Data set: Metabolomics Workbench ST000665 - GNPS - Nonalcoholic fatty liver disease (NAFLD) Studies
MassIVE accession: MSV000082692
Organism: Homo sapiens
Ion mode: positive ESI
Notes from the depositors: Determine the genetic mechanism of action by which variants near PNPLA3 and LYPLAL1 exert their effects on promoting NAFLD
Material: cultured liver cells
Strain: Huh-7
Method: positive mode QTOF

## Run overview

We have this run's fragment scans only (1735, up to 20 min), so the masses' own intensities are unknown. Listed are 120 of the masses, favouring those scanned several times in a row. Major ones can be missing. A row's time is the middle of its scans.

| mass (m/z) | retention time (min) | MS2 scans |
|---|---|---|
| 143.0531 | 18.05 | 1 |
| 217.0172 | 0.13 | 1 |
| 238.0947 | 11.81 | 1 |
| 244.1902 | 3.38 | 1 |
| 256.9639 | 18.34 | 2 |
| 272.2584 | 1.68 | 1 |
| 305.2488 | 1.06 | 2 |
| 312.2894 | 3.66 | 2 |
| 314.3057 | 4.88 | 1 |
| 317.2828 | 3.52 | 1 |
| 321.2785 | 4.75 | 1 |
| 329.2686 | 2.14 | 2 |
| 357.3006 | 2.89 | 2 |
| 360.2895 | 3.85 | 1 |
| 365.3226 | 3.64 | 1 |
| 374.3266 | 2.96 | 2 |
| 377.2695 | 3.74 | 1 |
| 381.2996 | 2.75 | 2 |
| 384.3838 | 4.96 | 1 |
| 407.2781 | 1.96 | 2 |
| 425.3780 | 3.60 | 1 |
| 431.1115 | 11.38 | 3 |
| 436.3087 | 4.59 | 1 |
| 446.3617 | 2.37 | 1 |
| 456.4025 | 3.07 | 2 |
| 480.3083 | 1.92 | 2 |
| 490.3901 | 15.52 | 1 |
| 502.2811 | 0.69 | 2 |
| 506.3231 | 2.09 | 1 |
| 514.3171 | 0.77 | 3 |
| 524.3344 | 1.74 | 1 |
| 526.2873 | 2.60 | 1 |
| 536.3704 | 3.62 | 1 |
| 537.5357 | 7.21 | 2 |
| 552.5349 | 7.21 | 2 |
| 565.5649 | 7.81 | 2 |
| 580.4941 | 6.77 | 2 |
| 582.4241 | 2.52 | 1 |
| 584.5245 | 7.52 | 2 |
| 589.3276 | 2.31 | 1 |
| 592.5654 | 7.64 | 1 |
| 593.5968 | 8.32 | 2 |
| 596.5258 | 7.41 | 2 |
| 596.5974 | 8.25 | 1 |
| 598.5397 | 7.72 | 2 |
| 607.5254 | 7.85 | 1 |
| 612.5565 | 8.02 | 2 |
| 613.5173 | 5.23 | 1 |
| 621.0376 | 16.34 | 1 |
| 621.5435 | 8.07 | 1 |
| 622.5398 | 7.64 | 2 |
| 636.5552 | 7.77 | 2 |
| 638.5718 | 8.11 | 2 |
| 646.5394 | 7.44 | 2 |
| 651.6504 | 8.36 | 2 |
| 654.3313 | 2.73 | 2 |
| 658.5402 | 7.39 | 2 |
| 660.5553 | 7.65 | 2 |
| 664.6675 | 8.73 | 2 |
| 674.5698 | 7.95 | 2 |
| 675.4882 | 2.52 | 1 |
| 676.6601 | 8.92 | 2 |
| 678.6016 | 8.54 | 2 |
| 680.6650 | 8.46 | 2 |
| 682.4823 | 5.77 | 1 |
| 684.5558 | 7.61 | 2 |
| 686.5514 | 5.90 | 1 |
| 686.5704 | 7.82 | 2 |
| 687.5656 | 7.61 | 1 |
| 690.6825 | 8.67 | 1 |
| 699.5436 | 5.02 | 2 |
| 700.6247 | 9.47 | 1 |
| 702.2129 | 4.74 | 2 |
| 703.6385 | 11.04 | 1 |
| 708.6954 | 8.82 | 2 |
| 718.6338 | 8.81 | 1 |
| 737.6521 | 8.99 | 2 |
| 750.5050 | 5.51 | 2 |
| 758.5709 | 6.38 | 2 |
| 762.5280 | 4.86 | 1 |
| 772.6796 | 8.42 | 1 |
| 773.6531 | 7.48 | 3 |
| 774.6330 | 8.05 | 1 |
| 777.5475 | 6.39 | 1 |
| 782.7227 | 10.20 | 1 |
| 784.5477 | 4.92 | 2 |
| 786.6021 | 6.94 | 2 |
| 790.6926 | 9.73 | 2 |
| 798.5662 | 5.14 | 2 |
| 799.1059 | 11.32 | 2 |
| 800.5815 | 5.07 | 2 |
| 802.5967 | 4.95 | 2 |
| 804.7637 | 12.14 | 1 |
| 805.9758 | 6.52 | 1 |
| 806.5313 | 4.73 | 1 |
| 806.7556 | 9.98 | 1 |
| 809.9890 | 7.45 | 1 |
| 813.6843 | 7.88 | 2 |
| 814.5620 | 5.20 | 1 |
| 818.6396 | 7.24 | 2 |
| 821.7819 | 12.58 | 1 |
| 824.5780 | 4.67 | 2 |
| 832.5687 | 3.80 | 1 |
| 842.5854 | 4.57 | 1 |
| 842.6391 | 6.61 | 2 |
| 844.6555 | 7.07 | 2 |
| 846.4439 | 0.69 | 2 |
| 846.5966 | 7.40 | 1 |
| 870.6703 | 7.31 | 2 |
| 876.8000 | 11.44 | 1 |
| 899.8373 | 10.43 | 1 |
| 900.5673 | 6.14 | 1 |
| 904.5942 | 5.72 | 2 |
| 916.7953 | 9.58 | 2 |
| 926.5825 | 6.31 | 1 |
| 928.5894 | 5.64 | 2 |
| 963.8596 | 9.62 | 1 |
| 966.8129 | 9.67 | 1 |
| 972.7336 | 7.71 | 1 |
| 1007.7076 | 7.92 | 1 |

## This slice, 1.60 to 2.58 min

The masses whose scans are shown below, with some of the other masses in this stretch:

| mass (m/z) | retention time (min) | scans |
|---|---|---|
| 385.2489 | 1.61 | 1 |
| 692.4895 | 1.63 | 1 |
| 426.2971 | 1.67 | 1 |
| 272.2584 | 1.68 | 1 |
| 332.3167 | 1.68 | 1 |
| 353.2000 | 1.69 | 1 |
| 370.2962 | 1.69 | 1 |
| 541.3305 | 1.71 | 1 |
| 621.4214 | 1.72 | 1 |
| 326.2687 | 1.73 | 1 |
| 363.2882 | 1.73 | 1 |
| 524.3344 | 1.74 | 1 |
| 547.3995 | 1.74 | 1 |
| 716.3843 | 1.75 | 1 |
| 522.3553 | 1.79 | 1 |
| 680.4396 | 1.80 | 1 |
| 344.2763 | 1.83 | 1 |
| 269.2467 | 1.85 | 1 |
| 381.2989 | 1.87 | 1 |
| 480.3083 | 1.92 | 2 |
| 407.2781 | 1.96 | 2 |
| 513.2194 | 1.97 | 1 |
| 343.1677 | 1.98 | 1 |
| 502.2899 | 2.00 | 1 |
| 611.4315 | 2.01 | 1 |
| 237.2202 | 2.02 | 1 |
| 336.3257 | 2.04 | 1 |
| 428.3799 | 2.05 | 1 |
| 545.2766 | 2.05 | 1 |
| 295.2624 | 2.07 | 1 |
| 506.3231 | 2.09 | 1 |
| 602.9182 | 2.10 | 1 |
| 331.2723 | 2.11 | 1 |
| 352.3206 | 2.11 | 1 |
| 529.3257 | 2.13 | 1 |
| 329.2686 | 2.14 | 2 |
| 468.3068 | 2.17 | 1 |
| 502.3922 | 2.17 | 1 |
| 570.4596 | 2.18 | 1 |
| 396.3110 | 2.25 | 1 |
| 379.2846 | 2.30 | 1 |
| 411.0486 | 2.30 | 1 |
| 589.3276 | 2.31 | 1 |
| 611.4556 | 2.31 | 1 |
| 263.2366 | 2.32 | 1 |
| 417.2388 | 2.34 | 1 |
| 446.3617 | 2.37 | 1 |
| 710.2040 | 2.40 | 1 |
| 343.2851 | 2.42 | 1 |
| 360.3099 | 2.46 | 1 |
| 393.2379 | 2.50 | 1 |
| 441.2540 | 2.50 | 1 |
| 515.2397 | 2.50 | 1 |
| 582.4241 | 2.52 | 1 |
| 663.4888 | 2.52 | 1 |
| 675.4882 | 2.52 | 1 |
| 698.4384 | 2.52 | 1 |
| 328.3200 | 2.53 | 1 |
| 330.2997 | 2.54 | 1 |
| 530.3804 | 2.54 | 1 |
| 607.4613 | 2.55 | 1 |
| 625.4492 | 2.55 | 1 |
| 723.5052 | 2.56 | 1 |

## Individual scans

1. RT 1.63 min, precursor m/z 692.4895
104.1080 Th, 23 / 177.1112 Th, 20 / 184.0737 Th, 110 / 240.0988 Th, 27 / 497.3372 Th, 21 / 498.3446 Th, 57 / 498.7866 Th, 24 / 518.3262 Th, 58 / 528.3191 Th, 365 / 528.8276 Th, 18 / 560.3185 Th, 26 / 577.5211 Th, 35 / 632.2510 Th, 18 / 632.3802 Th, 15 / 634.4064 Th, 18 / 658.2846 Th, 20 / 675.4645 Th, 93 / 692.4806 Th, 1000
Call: Neutral losses: NH3 to 675.4645. Low-mass fragments fit 104.1080 C5H14NO+. No formula scored well. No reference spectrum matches.

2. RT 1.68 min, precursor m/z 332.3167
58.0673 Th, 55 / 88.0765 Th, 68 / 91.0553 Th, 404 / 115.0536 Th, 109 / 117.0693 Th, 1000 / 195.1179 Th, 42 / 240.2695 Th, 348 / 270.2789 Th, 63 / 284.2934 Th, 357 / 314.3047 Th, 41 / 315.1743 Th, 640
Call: Low-mass fragments fit 117.0693 C9H9+, 115.0536 C9H7+, 91.0553 C7H7+, 88.0765 C4H10NO+. No formula scored well. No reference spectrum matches.

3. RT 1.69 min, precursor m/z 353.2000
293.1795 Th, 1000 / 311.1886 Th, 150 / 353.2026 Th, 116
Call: Neutral losses: C2H2O to 311.1886, C2H4O2 to 293.1795. Tentative formulas, best first: C16H33O6S+ 0.49. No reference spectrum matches.

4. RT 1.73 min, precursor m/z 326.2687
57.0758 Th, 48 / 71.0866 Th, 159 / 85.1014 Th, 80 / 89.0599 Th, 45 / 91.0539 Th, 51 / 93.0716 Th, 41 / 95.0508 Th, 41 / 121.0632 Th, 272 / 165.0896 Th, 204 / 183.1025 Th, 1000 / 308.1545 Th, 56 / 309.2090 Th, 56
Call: Tentative formulas, best first: C19H36NO3+ 0.72. If right, neutral C19H35NO3, [M+H]+. Under C19H36NO3+: assigned product ions: 183.1025 C10H15O3+, 91.0539 C7H7+, 85.1014 C6H13+, 71.0866 C5H11+. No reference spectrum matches.

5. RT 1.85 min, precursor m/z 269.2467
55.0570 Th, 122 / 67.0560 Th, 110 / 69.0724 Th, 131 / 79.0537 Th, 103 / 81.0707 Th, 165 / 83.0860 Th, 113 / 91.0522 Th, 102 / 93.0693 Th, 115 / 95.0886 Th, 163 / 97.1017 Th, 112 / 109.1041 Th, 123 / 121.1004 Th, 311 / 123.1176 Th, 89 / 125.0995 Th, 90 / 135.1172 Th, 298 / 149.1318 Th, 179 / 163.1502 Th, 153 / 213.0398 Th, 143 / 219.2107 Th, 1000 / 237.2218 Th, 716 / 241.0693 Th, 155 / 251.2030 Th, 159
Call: Neutral losses: CH4O to 237.2218. Tentative formulas, best first: C17H33O2+ 0.64. If right, neutral C17H32O2, [M+H]+. Under C17H33O2+: peaks explained: 237.2218 C16H29O+, 219.2107 C16H27+, 135.1172 C10H15+, 123.1176 C9H15+, 121.1004 C9H13+, 97.1017 C7H13+, 93.0693 C7H9+, 83.0860 C6H11+, 81.0707 C6H9+, 79.0537 C6H7+. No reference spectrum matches.

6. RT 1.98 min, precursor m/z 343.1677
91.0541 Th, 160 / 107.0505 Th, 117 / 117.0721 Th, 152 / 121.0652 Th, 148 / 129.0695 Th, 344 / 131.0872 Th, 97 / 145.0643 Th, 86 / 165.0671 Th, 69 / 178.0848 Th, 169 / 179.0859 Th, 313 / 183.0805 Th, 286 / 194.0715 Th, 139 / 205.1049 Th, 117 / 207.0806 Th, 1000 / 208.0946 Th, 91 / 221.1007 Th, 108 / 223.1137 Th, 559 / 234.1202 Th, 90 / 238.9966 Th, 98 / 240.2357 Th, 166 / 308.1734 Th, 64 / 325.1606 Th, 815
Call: Low-mass fragments fit 129.0695 C10H9+, 91.0541 C7H7+. No formula scored well. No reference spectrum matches.

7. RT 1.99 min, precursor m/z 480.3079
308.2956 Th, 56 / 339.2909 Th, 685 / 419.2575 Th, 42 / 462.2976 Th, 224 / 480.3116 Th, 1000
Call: [M+H]+ of LPE 18:1, C23H46NO7P (rule-based lipid annotation). The chain is known only by its carbons and double bonds.
Peak assignments:
  480.3116 C23H47NO7P+ precursor
  462.2976 C23H45NO6P+
  419.2575 C21H40O6P+
  339.2909 C21H39O3+
  308.2956 C20H38NO+

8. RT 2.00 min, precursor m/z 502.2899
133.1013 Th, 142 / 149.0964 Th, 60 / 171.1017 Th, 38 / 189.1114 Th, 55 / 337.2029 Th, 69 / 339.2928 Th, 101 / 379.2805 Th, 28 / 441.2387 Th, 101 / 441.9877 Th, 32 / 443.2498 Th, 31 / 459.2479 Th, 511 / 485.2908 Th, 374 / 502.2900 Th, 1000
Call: Comes out with scan 7, and the two masses fit one molecule, C23H46NO7P, as [M+H]+ there and [M+Na]+ here. Probably LPE 18:1, C23H46NO7P, as [M+Na]+. This ion alone may not settle the call. (p = 0.87).
Peak assignments:
  502.2900 C23H46NNaO7P+ precursor
  459.2479 C21H41NaO7P+
  441.2387 C21H39NaO6P+
  379.2805 C21H40NaO4+
  189.1114 C9H17O4+
  171.1017 C9H15O3+
  149.0964 C10H13O+
  133.1013 C10H13+

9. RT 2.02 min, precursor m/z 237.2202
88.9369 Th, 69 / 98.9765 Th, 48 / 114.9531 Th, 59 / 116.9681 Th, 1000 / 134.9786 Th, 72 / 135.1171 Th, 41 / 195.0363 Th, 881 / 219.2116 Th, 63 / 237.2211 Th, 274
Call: Ion formula C16H29O+; adduct and structure open. Possibly formed in the source. Much of the strong signal is not assigned to this ion.

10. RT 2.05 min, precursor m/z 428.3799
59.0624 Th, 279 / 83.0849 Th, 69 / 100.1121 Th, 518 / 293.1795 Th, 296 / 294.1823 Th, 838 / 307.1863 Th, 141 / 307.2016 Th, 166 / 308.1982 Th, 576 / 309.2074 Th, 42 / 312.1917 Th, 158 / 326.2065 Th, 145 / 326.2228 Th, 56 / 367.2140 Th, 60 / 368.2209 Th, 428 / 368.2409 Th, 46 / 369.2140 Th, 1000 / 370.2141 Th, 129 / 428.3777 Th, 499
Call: Low-mass fragments fit 100.1121 C6H14N+, 83.0849 C6H11+. No formula scored well. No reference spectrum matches.

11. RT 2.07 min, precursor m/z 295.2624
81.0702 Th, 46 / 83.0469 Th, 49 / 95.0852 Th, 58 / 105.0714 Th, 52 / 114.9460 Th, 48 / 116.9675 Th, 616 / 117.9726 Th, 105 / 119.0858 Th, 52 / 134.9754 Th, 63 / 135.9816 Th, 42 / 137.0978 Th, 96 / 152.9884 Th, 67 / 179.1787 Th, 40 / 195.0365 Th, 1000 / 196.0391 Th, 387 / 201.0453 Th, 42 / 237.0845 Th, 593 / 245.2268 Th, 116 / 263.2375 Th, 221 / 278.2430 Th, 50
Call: Neutral losses: CH4O to 263.2375. Low-mass fragments fit 95.0852 C7H11+. No formula scored well. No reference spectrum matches.

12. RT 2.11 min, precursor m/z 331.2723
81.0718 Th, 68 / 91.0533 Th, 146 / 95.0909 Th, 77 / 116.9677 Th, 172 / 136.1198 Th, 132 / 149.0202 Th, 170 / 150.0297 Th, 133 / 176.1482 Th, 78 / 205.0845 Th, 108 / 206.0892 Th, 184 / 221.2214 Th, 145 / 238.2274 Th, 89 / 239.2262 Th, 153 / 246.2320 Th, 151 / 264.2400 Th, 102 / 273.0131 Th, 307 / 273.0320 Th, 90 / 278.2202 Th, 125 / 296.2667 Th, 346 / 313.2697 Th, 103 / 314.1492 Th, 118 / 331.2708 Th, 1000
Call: No formula scored well. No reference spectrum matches.

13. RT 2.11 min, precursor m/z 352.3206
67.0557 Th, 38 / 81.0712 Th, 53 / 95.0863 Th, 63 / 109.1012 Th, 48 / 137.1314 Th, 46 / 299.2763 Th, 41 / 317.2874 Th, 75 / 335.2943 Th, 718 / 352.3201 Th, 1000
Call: Best ion formula, uncertain: C22H42NO2+. The call may need more than this one scan. (p = 0.58).
Peak assignments:
  352.3201 C22H42NO2+ precursor
  335.2943 C22H39O2+
  109.1012 C8H13+
  95.0863 C7H11+

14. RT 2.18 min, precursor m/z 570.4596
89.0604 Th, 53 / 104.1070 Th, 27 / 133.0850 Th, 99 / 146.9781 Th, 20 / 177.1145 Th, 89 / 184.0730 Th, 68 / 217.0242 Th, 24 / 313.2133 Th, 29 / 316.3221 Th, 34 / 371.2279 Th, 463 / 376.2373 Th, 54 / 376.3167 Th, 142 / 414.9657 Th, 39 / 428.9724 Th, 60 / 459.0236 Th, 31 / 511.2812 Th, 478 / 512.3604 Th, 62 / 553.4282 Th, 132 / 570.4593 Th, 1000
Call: Likely formula C29H60O9 ([M+NH4]+, ion C29H64NO9+).

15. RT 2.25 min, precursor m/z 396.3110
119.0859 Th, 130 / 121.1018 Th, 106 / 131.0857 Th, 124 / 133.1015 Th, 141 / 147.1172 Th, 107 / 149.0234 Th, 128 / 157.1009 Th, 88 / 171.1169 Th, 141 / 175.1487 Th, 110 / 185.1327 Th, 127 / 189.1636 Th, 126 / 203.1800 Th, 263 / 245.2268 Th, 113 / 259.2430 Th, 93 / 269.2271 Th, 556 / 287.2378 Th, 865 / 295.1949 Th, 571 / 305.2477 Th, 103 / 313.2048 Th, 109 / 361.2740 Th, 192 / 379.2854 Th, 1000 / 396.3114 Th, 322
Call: A weak lead: MG 20:4, C23H38O4, [M+NH4]+. (p = 0.65).
Peak assignments:
  396.3114 C23H42NO4+ precursor
  379.2854 C23H39O4+
  361.2740 C23H37O3+
  305.2477 C20H33O2+
  287.2378 C20H31O+
  269.2271 C20H29+
  259.2430 C19H31+
  245.2268 C18H29+
  203.1800 C15H23+
  189.1636 C14H21+
  185.1327 C14H17+
  175.1487 C13H19+
  171.1169 C13H15+
  157.1009 C12H13+
  149.0234 C8H5O3+
  147.1172 C11H15+
  133.1015 C10H13+
  131.0857 C10H11+
  121.1018 C9H13+
  119.0859 C9H11+

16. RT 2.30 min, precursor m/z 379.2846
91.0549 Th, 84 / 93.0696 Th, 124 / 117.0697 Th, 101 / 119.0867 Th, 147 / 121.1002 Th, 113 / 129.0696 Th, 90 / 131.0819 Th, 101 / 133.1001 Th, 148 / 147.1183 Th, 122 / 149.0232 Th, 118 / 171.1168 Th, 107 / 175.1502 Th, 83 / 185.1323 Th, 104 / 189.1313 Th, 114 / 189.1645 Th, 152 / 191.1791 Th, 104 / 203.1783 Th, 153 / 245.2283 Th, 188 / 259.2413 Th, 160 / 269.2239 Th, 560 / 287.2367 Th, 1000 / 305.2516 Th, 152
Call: Appears at about the same time as scan 15, and together they fit one molecule, C23H38O4, as [M+NH4]+ there and [M+H]+ here. Without that clue: Low-mass fragments fit 171.1168 C13H15+, 129.0696 C10H9+, 119.0867 C9H11+, 117.0697 C9H9+, 93.0696 C7H9+, 91.0549 C7H7+. No formula scored well. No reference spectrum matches.

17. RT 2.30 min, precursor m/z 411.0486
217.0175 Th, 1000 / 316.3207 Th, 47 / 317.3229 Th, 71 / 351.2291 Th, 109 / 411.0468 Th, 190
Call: Tentative formulas, best first: C16H15N2O9S+ 0.31. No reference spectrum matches.

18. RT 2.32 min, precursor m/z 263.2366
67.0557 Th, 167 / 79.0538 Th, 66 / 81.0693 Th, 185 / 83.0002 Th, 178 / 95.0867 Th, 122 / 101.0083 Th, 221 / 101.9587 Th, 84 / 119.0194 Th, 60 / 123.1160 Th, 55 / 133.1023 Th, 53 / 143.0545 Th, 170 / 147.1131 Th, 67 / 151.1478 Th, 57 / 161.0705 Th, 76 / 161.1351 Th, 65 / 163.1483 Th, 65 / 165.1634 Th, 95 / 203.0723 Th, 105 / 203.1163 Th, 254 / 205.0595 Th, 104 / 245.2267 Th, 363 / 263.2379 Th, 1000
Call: Ion formula C18H31O+; adduct and structure open. A better scan would help confirm this.

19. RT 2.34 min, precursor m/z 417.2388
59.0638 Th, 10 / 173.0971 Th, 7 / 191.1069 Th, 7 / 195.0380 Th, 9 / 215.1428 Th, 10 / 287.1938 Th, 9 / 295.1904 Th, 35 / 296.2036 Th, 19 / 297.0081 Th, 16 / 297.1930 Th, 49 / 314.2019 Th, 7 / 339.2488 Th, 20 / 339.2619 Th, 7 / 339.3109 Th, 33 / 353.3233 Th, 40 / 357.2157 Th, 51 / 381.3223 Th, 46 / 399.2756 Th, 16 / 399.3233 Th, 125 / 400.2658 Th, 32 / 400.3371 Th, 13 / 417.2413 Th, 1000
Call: Best ion formula, uncertain: C23H38KO4+. This ion alone may not settle the call.

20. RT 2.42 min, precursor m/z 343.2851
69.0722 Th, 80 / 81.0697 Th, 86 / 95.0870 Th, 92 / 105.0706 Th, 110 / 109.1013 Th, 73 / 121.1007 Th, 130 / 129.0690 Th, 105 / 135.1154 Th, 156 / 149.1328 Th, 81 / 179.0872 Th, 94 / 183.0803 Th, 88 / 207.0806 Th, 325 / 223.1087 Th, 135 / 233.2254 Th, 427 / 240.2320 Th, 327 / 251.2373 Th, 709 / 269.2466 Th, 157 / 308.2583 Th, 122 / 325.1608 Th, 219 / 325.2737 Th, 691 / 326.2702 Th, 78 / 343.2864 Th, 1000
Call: Best ion formula, uncertain: C20H39O4+. This ion alone may not settle the call. (p = 0.68).
Peak assignments:
  343.2864 C20H39O4+ precursor
  325.2737 C20H37O3+
  269.2466 C17H33O2+
  251.2373 C17H31O+
  233.2254 C17H29+
  149.1328 C11H17+
  121.1007 C9H13+
  109.1013 C8H13+
  105.0706 C8H9+
  81.0697 C6H9+

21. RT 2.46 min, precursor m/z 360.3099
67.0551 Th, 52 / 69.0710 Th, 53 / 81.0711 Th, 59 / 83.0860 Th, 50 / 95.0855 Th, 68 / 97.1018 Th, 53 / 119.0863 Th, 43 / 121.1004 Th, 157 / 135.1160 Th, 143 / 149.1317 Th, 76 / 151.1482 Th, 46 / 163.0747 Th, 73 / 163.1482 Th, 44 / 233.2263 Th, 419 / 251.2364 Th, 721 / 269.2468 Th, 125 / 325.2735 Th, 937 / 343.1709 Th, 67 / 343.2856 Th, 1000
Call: Likely formula C20H38O4 ([M+NH4]+, ion C20H42NO4+). (p = 0.95). Likely class: Glycerolipids.
Peak assignments:
  343.2856 C20H39O4+
  325.2735 C20H37O3+
  269.2468 C17H33O2+
  251.2364 C17H31O+
  233.2263 C17H29+
  163.1482 C12H19+
  151.1482 C11H19+
  121.1004 C9H13+
  119.0863 C9H11+
  97.1018 C7H13+
  95.0855 C7H11+
  83.0860 C6H11+
  69.0710 C5H9+
  67.0551 C5H7+

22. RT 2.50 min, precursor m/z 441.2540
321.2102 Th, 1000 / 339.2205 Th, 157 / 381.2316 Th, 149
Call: Tentative formulas, best first: C20H43O6P2+ 0.32; C29H33N2O2+ 0.17. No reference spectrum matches.

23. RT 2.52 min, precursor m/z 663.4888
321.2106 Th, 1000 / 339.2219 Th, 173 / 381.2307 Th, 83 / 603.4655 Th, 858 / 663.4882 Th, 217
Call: Tentative formulas, best first: C36H73O6P2+ 0.14. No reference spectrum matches.

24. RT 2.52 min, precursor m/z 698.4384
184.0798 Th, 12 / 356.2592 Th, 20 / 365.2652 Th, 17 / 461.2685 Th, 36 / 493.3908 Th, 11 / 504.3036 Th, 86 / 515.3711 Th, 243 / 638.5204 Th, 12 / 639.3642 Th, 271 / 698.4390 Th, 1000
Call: Best ion formula, uncertain: C35H66NNaO9P+.
Peak assignments:
  698.4390 C35H66NNaO9P+ precursor
  639.3642 C32H57NaO9P+
  493.3908 C30H53O5+
  461.2685 C23H42O7P+
  365.2652 C20H38NaO4+
  356.2592 C23H34NO2+

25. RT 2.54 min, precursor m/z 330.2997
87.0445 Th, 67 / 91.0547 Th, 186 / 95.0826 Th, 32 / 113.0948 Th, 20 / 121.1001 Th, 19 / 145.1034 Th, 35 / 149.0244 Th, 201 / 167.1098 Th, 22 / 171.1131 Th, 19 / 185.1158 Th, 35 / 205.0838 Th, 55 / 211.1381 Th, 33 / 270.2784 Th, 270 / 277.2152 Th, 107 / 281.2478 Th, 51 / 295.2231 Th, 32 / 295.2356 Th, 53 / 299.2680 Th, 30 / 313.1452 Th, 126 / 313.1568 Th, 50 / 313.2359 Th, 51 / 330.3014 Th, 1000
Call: Best ion formula, uncertain: C19H40NO3+. The call may need more than this one scan.

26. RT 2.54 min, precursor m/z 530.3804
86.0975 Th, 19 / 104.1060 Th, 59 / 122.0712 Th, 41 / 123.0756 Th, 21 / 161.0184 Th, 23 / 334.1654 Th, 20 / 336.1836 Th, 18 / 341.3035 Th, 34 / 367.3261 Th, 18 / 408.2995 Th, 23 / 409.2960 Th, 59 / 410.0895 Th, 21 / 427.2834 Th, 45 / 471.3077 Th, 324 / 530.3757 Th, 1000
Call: Neutral losses: C3H9N to 471.3077. Low-mass fragments fit 122.0712 C6H8N3+, 86.0975 C5H12N+. No formula scored well. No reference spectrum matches.

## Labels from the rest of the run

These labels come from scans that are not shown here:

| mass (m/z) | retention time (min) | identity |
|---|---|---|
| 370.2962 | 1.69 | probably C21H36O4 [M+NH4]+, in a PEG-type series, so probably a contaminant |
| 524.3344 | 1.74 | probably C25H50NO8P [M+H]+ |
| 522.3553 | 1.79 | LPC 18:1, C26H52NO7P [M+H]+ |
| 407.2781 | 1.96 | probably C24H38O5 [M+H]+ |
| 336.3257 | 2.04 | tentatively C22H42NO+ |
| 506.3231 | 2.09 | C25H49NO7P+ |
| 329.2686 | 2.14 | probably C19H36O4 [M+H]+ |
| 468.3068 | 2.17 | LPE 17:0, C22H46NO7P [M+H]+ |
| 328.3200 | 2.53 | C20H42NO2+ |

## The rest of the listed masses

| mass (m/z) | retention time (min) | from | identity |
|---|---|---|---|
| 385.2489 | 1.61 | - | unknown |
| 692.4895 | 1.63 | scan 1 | unknown |
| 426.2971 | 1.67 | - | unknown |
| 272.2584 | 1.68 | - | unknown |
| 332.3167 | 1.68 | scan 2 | unknown |
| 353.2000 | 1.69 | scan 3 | unknown |
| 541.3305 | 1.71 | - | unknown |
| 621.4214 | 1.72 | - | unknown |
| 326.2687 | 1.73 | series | likely a PEG-type polymer or detergent, in a series 44.026 Da apart in neutral mass |
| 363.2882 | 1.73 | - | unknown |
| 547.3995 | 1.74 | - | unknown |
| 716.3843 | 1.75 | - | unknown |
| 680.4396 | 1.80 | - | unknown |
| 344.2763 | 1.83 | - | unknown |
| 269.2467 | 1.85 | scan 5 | unknown |
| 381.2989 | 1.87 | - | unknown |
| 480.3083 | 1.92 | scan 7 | LPE 18:1, C23H46NO7P [M+H]+ |
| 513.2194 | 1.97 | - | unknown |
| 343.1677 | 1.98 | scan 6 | unknown |
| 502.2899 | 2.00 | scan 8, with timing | probably [M+Na]+ of the molecule that gives 480.3083 (LPE 18:1) |
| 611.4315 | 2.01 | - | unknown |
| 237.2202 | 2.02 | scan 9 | probably C16H29O+ (the spectrum may be mixed) |
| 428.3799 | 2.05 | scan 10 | unknown |
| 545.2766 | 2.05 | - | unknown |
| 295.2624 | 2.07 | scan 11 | unknown |
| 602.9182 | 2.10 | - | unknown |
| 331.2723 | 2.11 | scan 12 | unknown |
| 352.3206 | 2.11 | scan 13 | tentatively C22H42NO2+ |
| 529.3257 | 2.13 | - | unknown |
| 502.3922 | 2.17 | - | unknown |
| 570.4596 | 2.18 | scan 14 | probably C29H60O9 [M+NH4]+ |
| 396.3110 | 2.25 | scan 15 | tentatively MG 20:4, C23H38O4 [M+NH4]+ |
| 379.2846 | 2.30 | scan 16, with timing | probably [M+H]+ of the molecule that gives 396.3110 (tentatively MG 20:4) |
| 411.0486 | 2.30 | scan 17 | unknown |
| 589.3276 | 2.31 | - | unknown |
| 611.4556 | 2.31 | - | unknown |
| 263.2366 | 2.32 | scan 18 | probably C18H31O+ |
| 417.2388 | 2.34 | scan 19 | tentatively C23H38KO4+ |
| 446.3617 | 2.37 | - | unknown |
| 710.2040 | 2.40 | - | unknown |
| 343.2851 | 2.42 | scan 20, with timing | probably [M+H]+ of the molecule that gives 360.3099 (C20H38O4) |
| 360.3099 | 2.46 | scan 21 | probably C20H38O4 [M+NH4]+ |
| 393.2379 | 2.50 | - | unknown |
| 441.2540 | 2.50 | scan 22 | unknown |
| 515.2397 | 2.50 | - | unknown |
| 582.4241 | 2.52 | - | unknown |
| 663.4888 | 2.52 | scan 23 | unknown |
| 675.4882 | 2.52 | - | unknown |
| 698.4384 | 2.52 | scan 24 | tentatively C35H66NNaO9P+ |
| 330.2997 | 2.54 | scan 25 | tentatively C19H40NO3+ |
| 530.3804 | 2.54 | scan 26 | unknown |
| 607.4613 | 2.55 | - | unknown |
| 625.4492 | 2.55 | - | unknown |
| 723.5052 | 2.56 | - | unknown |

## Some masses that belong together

- At 1.92 min, 2 masses probably come from one molecule, LPE 18:1 (C23H46NO7P): 480.3083 [M+H]+ and 502.2899 [M+Na]+.
- At 2.25 min, 2 masses probably come from one molecule, tentatively MG 20:4 (C23H38O4): 396.3110 [M+NH4]+ and 379.2846 [M+H]+.
- At 2.46 min, 2 masses probably come from one molecule, C20H38O4: 360.3099 [M+NH4]+ and 343.2851 [M+H]+.